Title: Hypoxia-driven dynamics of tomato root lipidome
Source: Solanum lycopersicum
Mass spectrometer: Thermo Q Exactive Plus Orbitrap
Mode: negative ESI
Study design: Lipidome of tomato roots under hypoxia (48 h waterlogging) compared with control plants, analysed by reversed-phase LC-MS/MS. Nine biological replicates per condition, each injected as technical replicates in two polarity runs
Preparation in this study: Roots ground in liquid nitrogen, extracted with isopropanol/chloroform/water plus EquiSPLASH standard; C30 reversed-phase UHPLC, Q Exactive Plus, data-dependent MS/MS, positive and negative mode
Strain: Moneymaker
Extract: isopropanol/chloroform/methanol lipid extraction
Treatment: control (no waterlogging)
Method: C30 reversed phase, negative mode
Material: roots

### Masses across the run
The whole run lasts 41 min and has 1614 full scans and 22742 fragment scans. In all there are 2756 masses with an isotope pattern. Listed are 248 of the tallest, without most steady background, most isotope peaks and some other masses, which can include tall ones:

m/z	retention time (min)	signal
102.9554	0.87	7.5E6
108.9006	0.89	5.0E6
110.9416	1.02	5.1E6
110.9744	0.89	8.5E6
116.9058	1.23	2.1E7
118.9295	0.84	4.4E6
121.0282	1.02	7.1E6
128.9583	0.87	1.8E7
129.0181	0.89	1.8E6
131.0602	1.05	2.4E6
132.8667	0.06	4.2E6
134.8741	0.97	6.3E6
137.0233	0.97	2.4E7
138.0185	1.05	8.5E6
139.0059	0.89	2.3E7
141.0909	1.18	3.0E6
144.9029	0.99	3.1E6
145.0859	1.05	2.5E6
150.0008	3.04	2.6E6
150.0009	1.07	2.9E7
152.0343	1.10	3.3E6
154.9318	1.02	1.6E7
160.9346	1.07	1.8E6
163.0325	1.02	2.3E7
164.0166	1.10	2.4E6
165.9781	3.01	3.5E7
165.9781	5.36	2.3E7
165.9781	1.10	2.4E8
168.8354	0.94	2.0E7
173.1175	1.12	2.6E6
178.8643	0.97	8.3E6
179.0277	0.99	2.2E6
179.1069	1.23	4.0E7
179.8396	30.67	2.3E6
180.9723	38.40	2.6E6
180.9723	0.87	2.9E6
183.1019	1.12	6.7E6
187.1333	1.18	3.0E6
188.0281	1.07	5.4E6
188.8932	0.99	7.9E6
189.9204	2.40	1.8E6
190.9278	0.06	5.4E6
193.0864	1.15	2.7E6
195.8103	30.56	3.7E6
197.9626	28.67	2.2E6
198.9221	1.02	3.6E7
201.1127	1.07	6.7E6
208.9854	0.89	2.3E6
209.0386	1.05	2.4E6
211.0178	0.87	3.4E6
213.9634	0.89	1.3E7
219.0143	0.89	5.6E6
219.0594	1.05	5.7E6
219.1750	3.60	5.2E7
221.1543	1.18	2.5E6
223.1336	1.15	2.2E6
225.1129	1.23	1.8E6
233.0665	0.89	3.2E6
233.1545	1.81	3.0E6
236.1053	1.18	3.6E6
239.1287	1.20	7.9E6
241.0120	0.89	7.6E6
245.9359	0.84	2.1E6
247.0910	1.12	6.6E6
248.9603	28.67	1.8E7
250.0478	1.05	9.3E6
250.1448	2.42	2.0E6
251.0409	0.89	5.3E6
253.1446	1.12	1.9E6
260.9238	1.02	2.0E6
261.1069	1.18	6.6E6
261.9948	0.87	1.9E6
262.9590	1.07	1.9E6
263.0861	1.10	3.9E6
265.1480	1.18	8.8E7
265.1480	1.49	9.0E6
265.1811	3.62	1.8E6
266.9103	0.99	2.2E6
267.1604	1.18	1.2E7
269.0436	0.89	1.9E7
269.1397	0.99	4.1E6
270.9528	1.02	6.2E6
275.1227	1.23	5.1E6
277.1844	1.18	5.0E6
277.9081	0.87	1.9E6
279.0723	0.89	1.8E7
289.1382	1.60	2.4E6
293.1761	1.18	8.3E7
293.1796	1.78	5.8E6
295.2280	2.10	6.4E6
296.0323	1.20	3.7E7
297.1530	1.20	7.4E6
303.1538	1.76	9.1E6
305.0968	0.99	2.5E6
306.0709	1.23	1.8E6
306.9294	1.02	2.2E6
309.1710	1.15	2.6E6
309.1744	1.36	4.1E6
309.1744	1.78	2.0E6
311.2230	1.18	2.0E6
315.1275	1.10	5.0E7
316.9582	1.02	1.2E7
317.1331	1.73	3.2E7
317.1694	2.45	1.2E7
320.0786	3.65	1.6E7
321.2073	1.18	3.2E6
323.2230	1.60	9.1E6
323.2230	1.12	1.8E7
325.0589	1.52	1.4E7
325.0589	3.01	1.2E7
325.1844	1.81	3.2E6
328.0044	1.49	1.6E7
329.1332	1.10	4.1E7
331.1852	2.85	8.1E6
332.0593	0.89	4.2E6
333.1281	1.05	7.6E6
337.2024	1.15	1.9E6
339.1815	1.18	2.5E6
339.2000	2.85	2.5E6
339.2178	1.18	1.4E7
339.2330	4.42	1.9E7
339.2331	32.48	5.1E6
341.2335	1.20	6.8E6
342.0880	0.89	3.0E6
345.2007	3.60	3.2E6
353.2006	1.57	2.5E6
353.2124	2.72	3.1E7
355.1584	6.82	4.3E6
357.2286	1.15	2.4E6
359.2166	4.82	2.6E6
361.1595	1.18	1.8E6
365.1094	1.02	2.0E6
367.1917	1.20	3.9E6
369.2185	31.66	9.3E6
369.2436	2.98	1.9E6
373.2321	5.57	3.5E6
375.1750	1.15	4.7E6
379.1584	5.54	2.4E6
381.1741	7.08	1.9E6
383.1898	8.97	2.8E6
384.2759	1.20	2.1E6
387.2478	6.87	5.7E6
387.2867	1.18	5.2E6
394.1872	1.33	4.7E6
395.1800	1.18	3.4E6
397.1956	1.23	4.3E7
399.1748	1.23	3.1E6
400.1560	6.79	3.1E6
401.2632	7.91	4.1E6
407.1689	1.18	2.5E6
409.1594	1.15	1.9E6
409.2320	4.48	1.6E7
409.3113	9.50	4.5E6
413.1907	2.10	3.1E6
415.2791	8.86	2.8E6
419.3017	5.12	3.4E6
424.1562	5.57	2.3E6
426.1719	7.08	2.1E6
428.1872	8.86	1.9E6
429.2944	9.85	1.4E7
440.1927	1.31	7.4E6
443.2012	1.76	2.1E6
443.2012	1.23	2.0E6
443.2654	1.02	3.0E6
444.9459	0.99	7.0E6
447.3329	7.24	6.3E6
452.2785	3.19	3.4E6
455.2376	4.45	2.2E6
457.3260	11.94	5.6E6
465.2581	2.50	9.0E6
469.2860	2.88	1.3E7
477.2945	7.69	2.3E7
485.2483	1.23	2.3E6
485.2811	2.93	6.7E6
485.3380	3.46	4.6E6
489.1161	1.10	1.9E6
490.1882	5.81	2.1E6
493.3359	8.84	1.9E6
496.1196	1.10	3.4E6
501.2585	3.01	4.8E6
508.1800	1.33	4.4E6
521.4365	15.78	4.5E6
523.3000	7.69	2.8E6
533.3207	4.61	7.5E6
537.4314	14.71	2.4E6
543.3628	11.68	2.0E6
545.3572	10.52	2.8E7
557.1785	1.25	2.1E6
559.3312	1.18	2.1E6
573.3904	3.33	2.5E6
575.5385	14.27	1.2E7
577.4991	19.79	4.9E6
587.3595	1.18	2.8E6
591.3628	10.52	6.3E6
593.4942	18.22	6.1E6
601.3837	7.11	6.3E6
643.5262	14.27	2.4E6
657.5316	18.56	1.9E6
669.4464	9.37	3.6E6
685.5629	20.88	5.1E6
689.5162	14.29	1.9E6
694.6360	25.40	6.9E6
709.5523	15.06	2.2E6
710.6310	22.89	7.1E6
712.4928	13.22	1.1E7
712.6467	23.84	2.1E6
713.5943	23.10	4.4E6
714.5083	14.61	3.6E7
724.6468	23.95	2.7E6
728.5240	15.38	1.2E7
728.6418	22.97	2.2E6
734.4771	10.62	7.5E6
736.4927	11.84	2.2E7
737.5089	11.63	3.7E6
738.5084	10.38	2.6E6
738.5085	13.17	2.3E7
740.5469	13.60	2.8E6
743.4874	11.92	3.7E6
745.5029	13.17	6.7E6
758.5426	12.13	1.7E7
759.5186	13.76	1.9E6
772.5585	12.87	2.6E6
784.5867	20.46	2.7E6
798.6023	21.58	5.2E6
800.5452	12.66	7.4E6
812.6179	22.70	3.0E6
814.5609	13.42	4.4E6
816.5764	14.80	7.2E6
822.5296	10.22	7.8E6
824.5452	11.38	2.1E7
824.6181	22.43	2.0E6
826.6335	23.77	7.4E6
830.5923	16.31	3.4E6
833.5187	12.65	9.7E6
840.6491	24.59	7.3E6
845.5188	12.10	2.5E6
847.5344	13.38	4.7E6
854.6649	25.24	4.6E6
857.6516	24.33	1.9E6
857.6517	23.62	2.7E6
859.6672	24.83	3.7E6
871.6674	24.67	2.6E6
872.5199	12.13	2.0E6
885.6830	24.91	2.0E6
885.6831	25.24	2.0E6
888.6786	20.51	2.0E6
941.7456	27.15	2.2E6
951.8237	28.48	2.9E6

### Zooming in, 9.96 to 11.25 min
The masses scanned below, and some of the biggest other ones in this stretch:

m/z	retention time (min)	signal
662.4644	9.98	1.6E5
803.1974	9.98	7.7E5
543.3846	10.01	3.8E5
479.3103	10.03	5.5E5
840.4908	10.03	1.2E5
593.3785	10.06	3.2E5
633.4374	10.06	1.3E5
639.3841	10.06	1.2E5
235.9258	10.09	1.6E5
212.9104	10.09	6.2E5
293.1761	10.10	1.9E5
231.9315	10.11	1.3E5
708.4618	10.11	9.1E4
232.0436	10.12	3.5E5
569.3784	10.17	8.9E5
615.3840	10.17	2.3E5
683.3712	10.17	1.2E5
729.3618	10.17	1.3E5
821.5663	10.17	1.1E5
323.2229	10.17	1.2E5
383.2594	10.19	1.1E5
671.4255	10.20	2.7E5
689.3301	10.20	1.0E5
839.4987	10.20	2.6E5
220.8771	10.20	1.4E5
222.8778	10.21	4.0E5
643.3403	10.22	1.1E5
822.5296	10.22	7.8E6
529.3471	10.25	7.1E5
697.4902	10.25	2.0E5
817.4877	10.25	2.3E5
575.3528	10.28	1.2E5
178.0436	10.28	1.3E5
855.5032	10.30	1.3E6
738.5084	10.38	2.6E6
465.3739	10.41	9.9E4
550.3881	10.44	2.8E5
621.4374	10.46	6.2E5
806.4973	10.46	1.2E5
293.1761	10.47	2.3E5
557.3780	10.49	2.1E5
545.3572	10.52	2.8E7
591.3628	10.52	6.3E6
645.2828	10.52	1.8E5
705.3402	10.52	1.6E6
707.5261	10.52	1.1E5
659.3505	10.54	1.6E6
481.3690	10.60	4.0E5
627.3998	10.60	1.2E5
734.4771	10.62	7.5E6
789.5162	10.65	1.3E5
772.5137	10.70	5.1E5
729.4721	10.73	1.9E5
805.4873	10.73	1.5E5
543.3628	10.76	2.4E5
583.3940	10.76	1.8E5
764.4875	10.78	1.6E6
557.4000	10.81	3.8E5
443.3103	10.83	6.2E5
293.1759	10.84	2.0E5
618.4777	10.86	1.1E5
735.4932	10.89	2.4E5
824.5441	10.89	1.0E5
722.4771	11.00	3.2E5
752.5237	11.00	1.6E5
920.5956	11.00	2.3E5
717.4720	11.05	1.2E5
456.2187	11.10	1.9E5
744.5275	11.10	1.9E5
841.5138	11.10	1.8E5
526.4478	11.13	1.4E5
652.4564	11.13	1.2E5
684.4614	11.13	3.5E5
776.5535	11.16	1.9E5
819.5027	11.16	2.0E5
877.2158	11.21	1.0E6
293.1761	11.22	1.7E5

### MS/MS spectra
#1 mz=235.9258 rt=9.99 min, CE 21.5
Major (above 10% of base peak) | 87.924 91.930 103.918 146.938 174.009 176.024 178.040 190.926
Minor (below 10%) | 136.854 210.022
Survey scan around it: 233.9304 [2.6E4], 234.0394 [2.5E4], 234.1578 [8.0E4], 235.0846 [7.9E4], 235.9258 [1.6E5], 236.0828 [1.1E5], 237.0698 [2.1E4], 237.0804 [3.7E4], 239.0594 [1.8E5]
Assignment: Likely inorganic or metal-containing ion. (p = 0.80)

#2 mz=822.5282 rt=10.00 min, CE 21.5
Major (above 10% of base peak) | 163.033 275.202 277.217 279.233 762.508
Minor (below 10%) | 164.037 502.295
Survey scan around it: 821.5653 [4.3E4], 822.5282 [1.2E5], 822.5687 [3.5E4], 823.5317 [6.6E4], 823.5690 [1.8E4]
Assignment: Level 3: PC 18:3_18:3 | C44H76NO8P | [M+HCOO]-. Chain lengths come from the fragments; sn-positions and double-bond positions are open.
Fragment ions:
- 275.202: C18H27O2-
- 277.217: C18H29O2-
- 279.233: C18H31O2-
- 502.295: C25H45NO7P-
- 762.508: C43H73NO8P- loss of C2H4O2

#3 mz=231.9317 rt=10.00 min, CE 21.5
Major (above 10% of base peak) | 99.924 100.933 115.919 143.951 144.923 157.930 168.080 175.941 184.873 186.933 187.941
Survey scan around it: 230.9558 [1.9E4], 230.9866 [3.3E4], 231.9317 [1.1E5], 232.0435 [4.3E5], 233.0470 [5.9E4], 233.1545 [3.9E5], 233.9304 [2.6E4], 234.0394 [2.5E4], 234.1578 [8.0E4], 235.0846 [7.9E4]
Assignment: Likely inorganic or metal-containing ion. (p = 0.80) The spectrum may be mixed.

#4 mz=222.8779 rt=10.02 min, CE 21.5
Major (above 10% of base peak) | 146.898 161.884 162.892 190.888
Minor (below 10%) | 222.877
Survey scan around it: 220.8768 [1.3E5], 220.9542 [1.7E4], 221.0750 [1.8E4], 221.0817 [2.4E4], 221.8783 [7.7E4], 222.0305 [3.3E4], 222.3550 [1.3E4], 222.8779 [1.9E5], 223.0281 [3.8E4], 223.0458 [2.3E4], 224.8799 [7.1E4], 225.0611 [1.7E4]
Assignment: Likely inorganic or metal-containing ion. (p = 0.80)

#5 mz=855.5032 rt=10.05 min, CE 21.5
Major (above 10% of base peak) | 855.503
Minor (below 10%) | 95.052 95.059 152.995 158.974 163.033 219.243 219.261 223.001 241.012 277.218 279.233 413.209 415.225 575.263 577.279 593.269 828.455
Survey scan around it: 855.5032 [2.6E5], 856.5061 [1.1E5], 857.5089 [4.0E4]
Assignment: Lipid: PI 18:2_18:3 (C45H77O13P, [M-H]-).
Fragment ions:
- 223.001: C6H8O7P-
- 241.012: C6H10O8P-
- 277.218: C18H29O2-
- 279.233: C18H31O2-
- 413.209: C21H34O6P-
- 415.225: C21H36O6P-
- 575.263: C27H44O11P-
- 577.279: C27H46O11P-
- 855.503: C45H76O13P- (precursor)

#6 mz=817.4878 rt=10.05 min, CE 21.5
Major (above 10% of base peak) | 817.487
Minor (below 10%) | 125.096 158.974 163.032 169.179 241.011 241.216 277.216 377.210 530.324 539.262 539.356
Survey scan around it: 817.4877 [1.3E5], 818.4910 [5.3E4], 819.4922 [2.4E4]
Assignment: Fragments are those of a phosphatidylinositol. Mass fits PI 15:0_18:3, C42H75O13P, as [M-H]-.
Fragment ions:
- 241.011: C6H10O8P-
- 277.216: C18H29O2-
- 377.210: C18H34O6P-
- 530.324: C31H46O7-•
- 539.262: C24H44O11P-
- 817.487: C42H74O13P- (precursor)

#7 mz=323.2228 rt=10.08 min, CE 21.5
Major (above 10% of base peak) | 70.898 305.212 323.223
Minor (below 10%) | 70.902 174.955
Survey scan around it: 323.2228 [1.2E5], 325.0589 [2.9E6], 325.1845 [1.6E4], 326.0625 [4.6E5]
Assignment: Ion C19H31O4-, likely [M-H]- of C19H32O4; structure open. A better scan would help confirm this. (p = 0.79).
Fragment ions:
- 305.212: C19H29O3- loss of H2O
- 323.223: C19H31O4- (precursor)
Chance of each structure for C19H32O4 [M-H]-:
- CC12CCC3C(CCC4CCCCC43C)C1C(O)(O)C(O)(O)C2 (8%)
- something else (92%)

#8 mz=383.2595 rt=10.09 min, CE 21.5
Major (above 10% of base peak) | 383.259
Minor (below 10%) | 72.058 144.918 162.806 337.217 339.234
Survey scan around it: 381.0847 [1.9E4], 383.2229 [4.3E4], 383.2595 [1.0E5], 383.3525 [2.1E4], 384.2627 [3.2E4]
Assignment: Composition C25H35O3-; not identified further. (p = 0.95).
Fragment ions:
- 337.217: C23H29O2- loss of C2H6O
- 383.259: C25H35O3- (precursor)

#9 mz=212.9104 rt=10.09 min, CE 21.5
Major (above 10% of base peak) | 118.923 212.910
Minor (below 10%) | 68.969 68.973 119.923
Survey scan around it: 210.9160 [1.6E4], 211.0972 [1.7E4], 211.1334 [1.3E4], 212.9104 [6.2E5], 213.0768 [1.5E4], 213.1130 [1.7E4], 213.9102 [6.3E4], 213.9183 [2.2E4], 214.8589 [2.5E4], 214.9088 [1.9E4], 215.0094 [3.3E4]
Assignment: Likely inorganic or metal-containing ion. (p = 0.80)

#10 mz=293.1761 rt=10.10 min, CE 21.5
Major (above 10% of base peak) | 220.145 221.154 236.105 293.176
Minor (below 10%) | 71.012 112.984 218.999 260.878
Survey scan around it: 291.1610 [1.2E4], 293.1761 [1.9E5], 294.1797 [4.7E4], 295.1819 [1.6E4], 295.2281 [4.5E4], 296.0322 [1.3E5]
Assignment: Ion C17H25O4-, likely [M-H]- of C17H26O4; structure open. (p = 0.99).
Fragment ions:
- 221.154: C14H21O2- loss of C3H4O2
- 236.105: C13H16O4-•
- 293.176: C17H25O4- (precursor)
Chance of each structure for C17H26O4 [M-H]-:
- CC(C)(C)C1=CC(O)(CCC(=O)O)C=C(C(C)(C)C)C1=O (37%)
- CCOC(=O)C1=CC(O)(C(C)(C)C)C(=O)C(C(C)(C)C)=C1 (4%)
- (3,5-ditert-butyl-4-hydroxyphenyl) 3-hydroxypropanoate, CC(C)(C)c1cc(OC(=O)CCO)cc(C(C)(C)C)c1O (4%)
- something else (55%)

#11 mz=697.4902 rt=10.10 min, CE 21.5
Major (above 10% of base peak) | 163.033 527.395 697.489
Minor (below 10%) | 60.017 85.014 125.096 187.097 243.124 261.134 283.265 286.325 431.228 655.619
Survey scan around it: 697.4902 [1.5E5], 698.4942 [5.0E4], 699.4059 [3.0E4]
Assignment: Composition C39H69O10-; not identified further. (p = 0.95). Class: Glycerolipids. A better scan would help confirm this.
Fragment ions:
- 187.097: C9H15O4-
- 243.124: C12H19O5-
- 261.134: C12H21O6-
- 283.265: C18H35O2-
- 431.228: C21H35O9-
- 527.395: C30H55O7-
- 697.489: C39H69O10- (precursor)

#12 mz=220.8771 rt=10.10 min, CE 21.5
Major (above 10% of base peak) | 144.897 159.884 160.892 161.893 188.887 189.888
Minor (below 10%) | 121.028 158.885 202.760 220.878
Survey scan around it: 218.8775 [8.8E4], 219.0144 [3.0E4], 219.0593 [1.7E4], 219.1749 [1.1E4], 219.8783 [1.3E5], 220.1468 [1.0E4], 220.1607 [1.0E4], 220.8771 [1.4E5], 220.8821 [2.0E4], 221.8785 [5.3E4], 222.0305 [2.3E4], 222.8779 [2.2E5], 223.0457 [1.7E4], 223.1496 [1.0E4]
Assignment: Likely inorganic or metal-containing ion. (p = 0.80)

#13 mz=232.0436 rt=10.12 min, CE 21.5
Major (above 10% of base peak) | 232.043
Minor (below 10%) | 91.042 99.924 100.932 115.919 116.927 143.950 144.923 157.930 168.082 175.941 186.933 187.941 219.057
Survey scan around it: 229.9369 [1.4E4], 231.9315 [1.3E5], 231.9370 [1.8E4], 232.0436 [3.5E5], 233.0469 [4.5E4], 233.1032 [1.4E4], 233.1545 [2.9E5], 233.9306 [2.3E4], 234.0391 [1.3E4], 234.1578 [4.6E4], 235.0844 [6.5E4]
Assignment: Likely inorganic or metal-containing ion. (p = 0.80)

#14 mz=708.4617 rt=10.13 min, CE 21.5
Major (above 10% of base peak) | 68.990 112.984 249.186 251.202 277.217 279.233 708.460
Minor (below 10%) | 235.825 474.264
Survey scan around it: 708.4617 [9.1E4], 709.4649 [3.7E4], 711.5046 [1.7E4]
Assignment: Ion C39H67NO8P-, likely [M-H]- of C39H68NO8P; structure open. (p = 0.99).
Fragment ions:
- 249.186: C16H25O2-
- 251.202: C16H27O2-
- 277.217: C18H29O2-
- 279.233: C18H31O2-
- 708.460: C39H67NO8P- (precursor)

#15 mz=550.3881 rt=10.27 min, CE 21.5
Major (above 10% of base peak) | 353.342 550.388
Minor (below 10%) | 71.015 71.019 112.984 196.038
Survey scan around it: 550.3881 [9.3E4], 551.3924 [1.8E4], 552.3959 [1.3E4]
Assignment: lysophosphatidylethanolamine; LPE 23:0; C28H58NO7P; [M-H]-. The spectrum gives chain length, not branching or attachment site.
Fragment ions:
- 196.038: C5H11NO5P-
- 353.342: C23H45O2-
- 550.388: C28H57NO7P- (precursor)

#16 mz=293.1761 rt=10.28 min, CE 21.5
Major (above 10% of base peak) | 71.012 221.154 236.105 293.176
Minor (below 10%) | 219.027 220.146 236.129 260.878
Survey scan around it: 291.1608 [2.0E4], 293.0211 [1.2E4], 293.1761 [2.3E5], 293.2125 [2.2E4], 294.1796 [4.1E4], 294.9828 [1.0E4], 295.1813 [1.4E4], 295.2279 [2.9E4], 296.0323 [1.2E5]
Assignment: Ion C17H25O4-, likely [M-H]- of C17H26O4; structure open. (p = 0.99).
Fragment ions:
- 221.154: C14H21O2- loss of C3H4O2
- 236.105: C13H16O4-•
- 293.176: C17H25O4- (precursor)
Chance of each structure for C17H26O4 [M-H]-:
- CC(C)(C)C1=CC(O)(CCC(=O)O)C=C(C(C)(C)C)C1=O (37%)
- CCOC(=O)C1=CC(O)(C(C)(C)C)C(=O)C(C(C)(C)C)=C1 (4%)
- (3,5-ditert-butyl-4-hydroxyphenyl) 3-hydroxypropanoate, CC(C)(C)c1cc(OC(=O)CCO)cc(C(C)(C)C)c1O (4%)
- something else (55%)

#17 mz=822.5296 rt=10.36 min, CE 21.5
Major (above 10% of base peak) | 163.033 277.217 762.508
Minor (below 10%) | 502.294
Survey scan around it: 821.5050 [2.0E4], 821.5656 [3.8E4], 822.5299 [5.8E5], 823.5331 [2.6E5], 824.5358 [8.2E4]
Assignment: Lipid: PC 18:3_18:3 (C44H76NO8P, [M+HCOO]-).
Fragment ions:
- 277.217: C18H29O2-
- 502.294: C25H45NO7P-
- 762.508: C43H73NO8P- loss of C2H4O2

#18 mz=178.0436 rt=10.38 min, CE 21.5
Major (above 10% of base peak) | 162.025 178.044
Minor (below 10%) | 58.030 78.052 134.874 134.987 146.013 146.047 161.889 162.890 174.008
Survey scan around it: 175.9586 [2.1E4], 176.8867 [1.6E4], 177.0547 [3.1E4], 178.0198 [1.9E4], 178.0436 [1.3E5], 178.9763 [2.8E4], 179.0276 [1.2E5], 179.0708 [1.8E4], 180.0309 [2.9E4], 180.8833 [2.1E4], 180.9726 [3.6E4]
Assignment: Unassigned.

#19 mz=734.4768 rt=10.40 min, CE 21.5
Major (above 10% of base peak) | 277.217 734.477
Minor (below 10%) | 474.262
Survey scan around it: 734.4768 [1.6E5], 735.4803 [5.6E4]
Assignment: phosphatidylethanolamine; PE 18:3_18:3; C41H70NO8P; [M-H]-.
Fragment ions:
- 277.217: C18H29O2-
- 474.262: C23H41NO7P-
- 734.477: C41H69NO8P- (precursor)

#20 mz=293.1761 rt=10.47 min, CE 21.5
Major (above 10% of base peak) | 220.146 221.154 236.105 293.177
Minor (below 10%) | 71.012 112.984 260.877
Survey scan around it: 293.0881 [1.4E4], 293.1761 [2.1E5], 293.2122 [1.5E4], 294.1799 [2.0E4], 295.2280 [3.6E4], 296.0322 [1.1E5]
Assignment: Ion C17H25O4-, likely [M-H]- of C17H26O4; structure open. (p = 0.99).
Fragment ions:
- 220.146: C14H20O2-•
- 221.154: C14H21O2- loss of C3H4O2
- 236.105: C13H16O4-•
- 293.177: C17H25O4- (precursor)
Chance of each structure for C17H26O4 [M-H]-:
- CC(C)(C)C1=CC(O)(CCC(=O)O)C=C(C(C)(C)C)C1=O (37%)
- CCOC(=O)C1=CC(O)(C(C)(C)C)C(=O)C(C(C)(C)C)=C1 (4%)
- (3,5-ditert-butyl-4-hydroxyphenyl) 3-hydroxypropanoate, CC(C)(C)c1cc(OC(=O)CCO)cc(C(C)(C)C)c1O (4%)
- something else (55%)

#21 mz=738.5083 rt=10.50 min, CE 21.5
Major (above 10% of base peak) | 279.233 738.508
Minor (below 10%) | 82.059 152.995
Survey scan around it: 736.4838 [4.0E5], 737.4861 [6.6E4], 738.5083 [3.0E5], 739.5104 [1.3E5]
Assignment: Ion C41H73NO8P-, likely [M-H]- of C41H74NO8P; structure open. (p = 0.99).
Fragment ions:
- 152.995: C3H6O5P-
- 279.233: C18H31O2-
- 738.508: C41H73NO8P- (precursor)

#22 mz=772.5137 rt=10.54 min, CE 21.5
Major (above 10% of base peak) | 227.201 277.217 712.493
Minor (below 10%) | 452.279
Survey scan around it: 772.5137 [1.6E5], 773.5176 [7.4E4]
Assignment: Lipid: PC 14:0_18:3 (C40H74NO8P, [M+HCOO]-). Chain lengths come from the fragments; sn-positions and double-bond positions are open.
Fragment ions:
- 227.201: C14H27O2-
- 277.217: C18H29O2-
- 452.279: C21H43NO7P-
- 712.493: C39H71NO8P- loss of C2H4O2

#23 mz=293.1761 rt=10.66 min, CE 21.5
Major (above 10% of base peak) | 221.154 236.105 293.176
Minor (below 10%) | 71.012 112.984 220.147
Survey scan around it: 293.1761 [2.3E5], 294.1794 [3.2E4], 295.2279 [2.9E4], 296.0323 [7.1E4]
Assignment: Ion C17H25O4-, likely [M-H]- of C17H26O4; structure open. (p = 0.99).
Fragment ions:
- 221.154: C14H21O2- loss of C3H4O2
- 236.105: C13H16O4-•
- 293.176: C17H25O4- (precursor)
Chance of each structure for C17H26O4 [M-H]-:
- CC(C)(C)C1=CC(O)(CCC(=O)O)C=C(C(C)(C)C)C1=O (37%)
- CCOC(=O)C1=CC(O)(C(C)(C)C)C(=O)C(C(C)(C)C)=C1 (4%)
- (3,5-ditert-butyl-4-hydroxyphenyl) 3-hydroxypropanoate, CC(C)(C)c1cc(OC(=O)CCO)cc(C(C)(C)C)c1O (4%)
- something else (55%)

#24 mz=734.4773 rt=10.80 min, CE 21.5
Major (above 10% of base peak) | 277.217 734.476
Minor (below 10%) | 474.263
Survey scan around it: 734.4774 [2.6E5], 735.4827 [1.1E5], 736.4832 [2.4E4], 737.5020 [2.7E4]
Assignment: [M-H]- of PE 18:3_18:3, C41H70NO8P (rule-based lipid annotation). Chain lengths come from the fragments; sn-positions and double-bond positions are open.
Fragment ions:
- 277.217: C18H29O2-
- 474.263: C23H41NO7P-
- 734.476: C41H69NO8P- (precursor)

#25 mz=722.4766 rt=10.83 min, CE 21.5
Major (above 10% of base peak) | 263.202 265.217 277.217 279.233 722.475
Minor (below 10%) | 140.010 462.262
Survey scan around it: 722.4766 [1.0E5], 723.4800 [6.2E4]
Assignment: phosphatidylethanolamine; PE 35:5; C40H70NO8P; [M-H]-. Only the total of carbons and double bonds is known.
Fragment ions:
- 263.202: C17H27O2-
- 265.217: C17H29O2-
- 277.217: C18H29O2-
- 279.233: C18H31O2-
- 462.262: C22H41NO7P-
- 722.475: C40H69NO8P- (precursor)

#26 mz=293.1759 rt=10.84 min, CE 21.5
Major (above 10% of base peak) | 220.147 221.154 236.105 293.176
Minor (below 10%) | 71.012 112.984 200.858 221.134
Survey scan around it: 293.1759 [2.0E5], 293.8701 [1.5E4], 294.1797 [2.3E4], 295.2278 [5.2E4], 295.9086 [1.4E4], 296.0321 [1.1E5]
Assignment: Composition C17H25O4-; not identified further. (p = 1.00).
Fragment ions:
- 220.147: C14H20O2-•
- 221.134: C17H17-
- 221.154: C14H21O2- loss of C3H4O2
- 236.105: C13H16O4-•
- 293.176: C17H25O4- (precursor)

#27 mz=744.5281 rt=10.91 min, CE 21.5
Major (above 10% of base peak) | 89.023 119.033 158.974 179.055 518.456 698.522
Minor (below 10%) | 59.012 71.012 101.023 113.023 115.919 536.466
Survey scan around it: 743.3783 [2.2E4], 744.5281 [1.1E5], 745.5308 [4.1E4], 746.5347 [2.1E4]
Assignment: Composition C40H74NO11-; not identified further. (p = 0.98).
Fragment ions:
- 179.055: C6H11O6-
- 518.456: C33H60NO3-
- 698.522: C39H72NO9- loss of CH2O2

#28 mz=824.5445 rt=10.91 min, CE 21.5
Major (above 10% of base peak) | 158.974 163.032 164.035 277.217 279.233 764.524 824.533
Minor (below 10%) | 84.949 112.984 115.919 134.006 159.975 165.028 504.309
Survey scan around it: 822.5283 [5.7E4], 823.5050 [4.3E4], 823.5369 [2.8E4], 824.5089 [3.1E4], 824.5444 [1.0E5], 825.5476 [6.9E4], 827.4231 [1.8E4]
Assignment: The fragments point to phosphatidylcholine: PC 18:2_18:3, C44H78NO8P, [M+HCOO]-.
Fragment ions:
- 158.974: C4H2NO4P-•
- 277.217: C18H29O2-
- 279.233: C18H31O2-
- 504.309: C25H47NO7P-
- 764.524: C43H75NO8P- loss of C2H4O2

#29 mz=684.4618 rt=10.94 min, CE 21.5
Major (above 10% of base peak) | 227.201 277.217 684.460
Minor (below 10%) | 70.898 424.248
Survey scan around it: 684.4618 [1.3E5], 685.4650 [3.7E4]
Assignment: Ion C37H67NO8P-, likely [M-H]- of C37H68NO8P; structure open. (p = 0.98).
Fragment ions:
- 227.201: C14H27O2-
- 277.217: C18H29O2-
- 684.460: C37H67NO8P- (precursor)

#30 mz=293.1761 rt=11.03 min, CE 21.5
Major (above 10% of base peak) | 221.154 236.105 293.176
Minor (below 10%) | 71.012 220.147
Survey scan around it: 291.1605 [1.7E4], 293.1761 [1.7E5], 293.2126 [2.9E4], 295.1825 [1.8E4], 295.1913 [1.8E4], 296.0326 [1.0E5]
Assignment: Ion C17H25O4-, likely [M-H]- of C17H26O4; structure open. (p = 0.99).
Fragment ions:
- 221.154: C14H21O2- loss of C3H4O2
- 236.105: C13H16O4-•
- 293.176: C17H25O4- (precursor)
Chance of each structure for C17H26O4 [M-H]-:
- CC(C)(C)C1=CC(O)(CCC(=O)O)C=C(C(C)(C)C)C1=O (37%)
- CCOC(=O)C1=CC(O)(C(C)(C)C)C(=O)C(C(C)(C)C)=C1 (4%)
- (3,5-ditert-butyl-4-hydroxyphenyl) 3-hydroxypropanoate, CC(C)(C)c1cc(OC(=O)CCO)cc(C(C)(C)C)c1O (4%)
- something else (55%)

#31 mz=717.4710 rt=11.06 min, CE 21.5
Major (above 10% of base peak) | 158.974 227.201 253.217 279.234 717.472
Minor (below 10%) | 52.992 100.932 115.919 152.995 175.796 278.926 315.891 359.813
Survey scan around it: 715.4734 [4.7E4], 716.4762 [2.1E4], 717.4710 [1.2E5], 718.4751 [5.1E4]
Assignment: PG 32:2, C38H71O10P, [M-H]-; phosphatidylglycerol (or its isomer BMP) by its class-specific fragments. Only the total of carbons and double bonds is known.
Fragment ions:
- 152.995: C3H6O5P-
- 227.201: C14H27O2-
- 253.217: C16H29O2-
- 279.234: C18H31O2-
- 717.472: C38H70O10P- (precursor)

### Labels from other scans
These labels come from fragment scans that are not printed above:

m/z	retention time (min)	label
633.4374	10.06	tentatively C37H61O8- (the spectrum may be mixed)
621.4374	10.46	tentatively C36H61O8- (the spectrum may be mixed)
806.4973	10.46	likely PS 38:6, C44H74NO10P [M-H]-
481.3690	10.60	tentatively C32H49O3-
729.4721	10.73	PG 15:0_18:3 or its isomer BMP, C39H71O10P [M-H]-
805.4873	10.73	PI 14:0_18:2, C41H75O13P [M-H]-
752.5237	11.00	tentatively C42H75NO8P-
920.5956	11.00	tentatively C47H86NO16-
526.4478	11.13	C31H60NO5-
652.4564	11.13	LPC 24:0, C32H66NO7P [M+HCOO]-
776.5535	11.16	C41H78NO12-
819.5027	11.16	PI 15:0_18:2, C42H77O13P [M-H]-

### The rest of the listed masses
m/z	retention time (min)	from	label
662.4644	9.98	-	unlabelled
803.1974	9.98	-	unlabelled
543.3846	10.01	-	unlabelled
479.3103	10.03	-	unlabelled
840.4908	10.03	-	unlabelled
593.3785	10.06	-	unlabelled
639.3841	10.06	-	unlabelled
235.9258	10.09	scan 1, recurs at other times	probably an inorganic or metal-containing ion (perhaps background, or a peak's tail)
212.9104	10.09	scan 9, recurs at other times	probably an inorganic or metal-containing ion (perhaps background, or a peak's tail)
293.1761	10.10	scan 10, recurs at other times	probably C17H26O4 [M-H]- (perhaps background, or a peak's tail)
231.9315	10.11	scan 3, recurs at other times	probably an inorganic or metal-containing ion (perhaps background, or a peak's tail)
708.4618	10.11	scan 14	probably C39H68NO8P [M-H]-
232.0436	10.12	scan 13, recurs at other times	probably an inorganic or metal-containing ion (perhaps background, or a peak's tail)
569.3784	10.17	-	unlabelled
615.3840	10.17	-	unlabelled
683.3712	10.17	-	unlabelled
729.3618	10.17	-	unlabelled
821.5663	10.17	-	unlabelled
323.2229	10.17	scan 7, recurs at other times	probably C19H32O4 [M-H]- (perhaps background, or a peak's tail)
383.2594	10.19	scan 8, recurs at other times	C25H35O3- (perhaps background, or a peak's tail)
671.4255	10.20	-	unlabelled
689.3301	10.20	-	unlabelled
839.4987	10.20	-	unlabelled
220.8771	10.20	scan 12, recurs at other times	probably an inorganic or metal-containing ion (perhaps background, or a peak's tail)
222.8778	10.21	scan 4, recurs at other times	probably an inorganic or metal-containing ion (perhaps background, or a peak's tail)
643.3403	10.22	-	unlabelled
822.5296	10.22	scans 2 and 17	PC 18:3_18:3, C44H76NO8P [M+HCOO]-
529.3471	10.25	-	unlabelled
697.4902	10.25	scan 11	probably C39H69O10-
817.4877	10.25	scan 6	PI 15:0_18:3, C42H75O13P [M-H]-
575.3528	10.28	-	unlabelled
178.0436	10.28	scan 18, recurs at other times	unlabelled (perhaps background, or a peak's tail)
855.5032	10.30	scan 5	PI 18:2_18:3, C45H77O13P [M-H]-
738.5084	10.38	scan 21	probably C41H74NO8P [M-H]-
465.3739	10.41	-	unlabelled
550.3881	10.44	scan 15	LPE 23:0, C28H58NO7P [M-H]-
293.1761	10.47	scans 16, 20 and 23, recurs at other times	probably C17H26O4 [M-H]- (perhaps background, or a peak's tail)
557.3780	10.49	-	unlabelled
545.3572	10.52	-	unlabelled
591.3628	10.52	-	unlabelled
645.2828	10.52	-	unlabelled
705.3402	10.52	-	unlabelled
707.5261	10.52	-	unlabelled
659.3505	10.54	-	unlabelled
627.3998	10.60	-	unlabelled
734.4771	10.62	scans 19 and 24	PE 18:3_18:3, C41H70NO8P [M-H]-
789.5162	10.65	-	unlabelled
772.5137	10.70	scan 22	PC 14:0_18:3, C40H74NO8P [M+HCOO]-
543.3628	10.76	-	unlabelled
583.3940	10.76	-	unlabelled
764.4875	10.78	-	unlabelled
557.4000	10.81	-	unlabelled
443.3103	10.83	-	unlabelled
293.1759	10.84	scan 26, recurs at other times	C17H25O4- (perhaps background, or a peak's tail)
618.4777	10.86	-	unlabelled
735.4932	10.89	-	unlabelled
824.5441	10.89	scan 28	PC 18:2_18:3, C44H78NO8P [M+HCOO]-
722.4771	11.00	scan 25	PE 35:5, C40H70NO8P [M-H]-
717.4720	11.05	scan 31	PG 32:2 or its isomer BMP, C38H71O10P [M-H]-
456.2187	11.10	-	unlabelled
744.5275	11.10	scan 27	C40H74NO11-
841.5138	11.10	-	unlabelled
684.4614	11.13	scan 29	probably C37H68NO8P [M-H]-
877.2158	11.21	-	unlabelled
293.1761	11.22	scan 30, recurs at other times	probably C17H26O4 [M-H]- (perhaps background, or a peak's tail)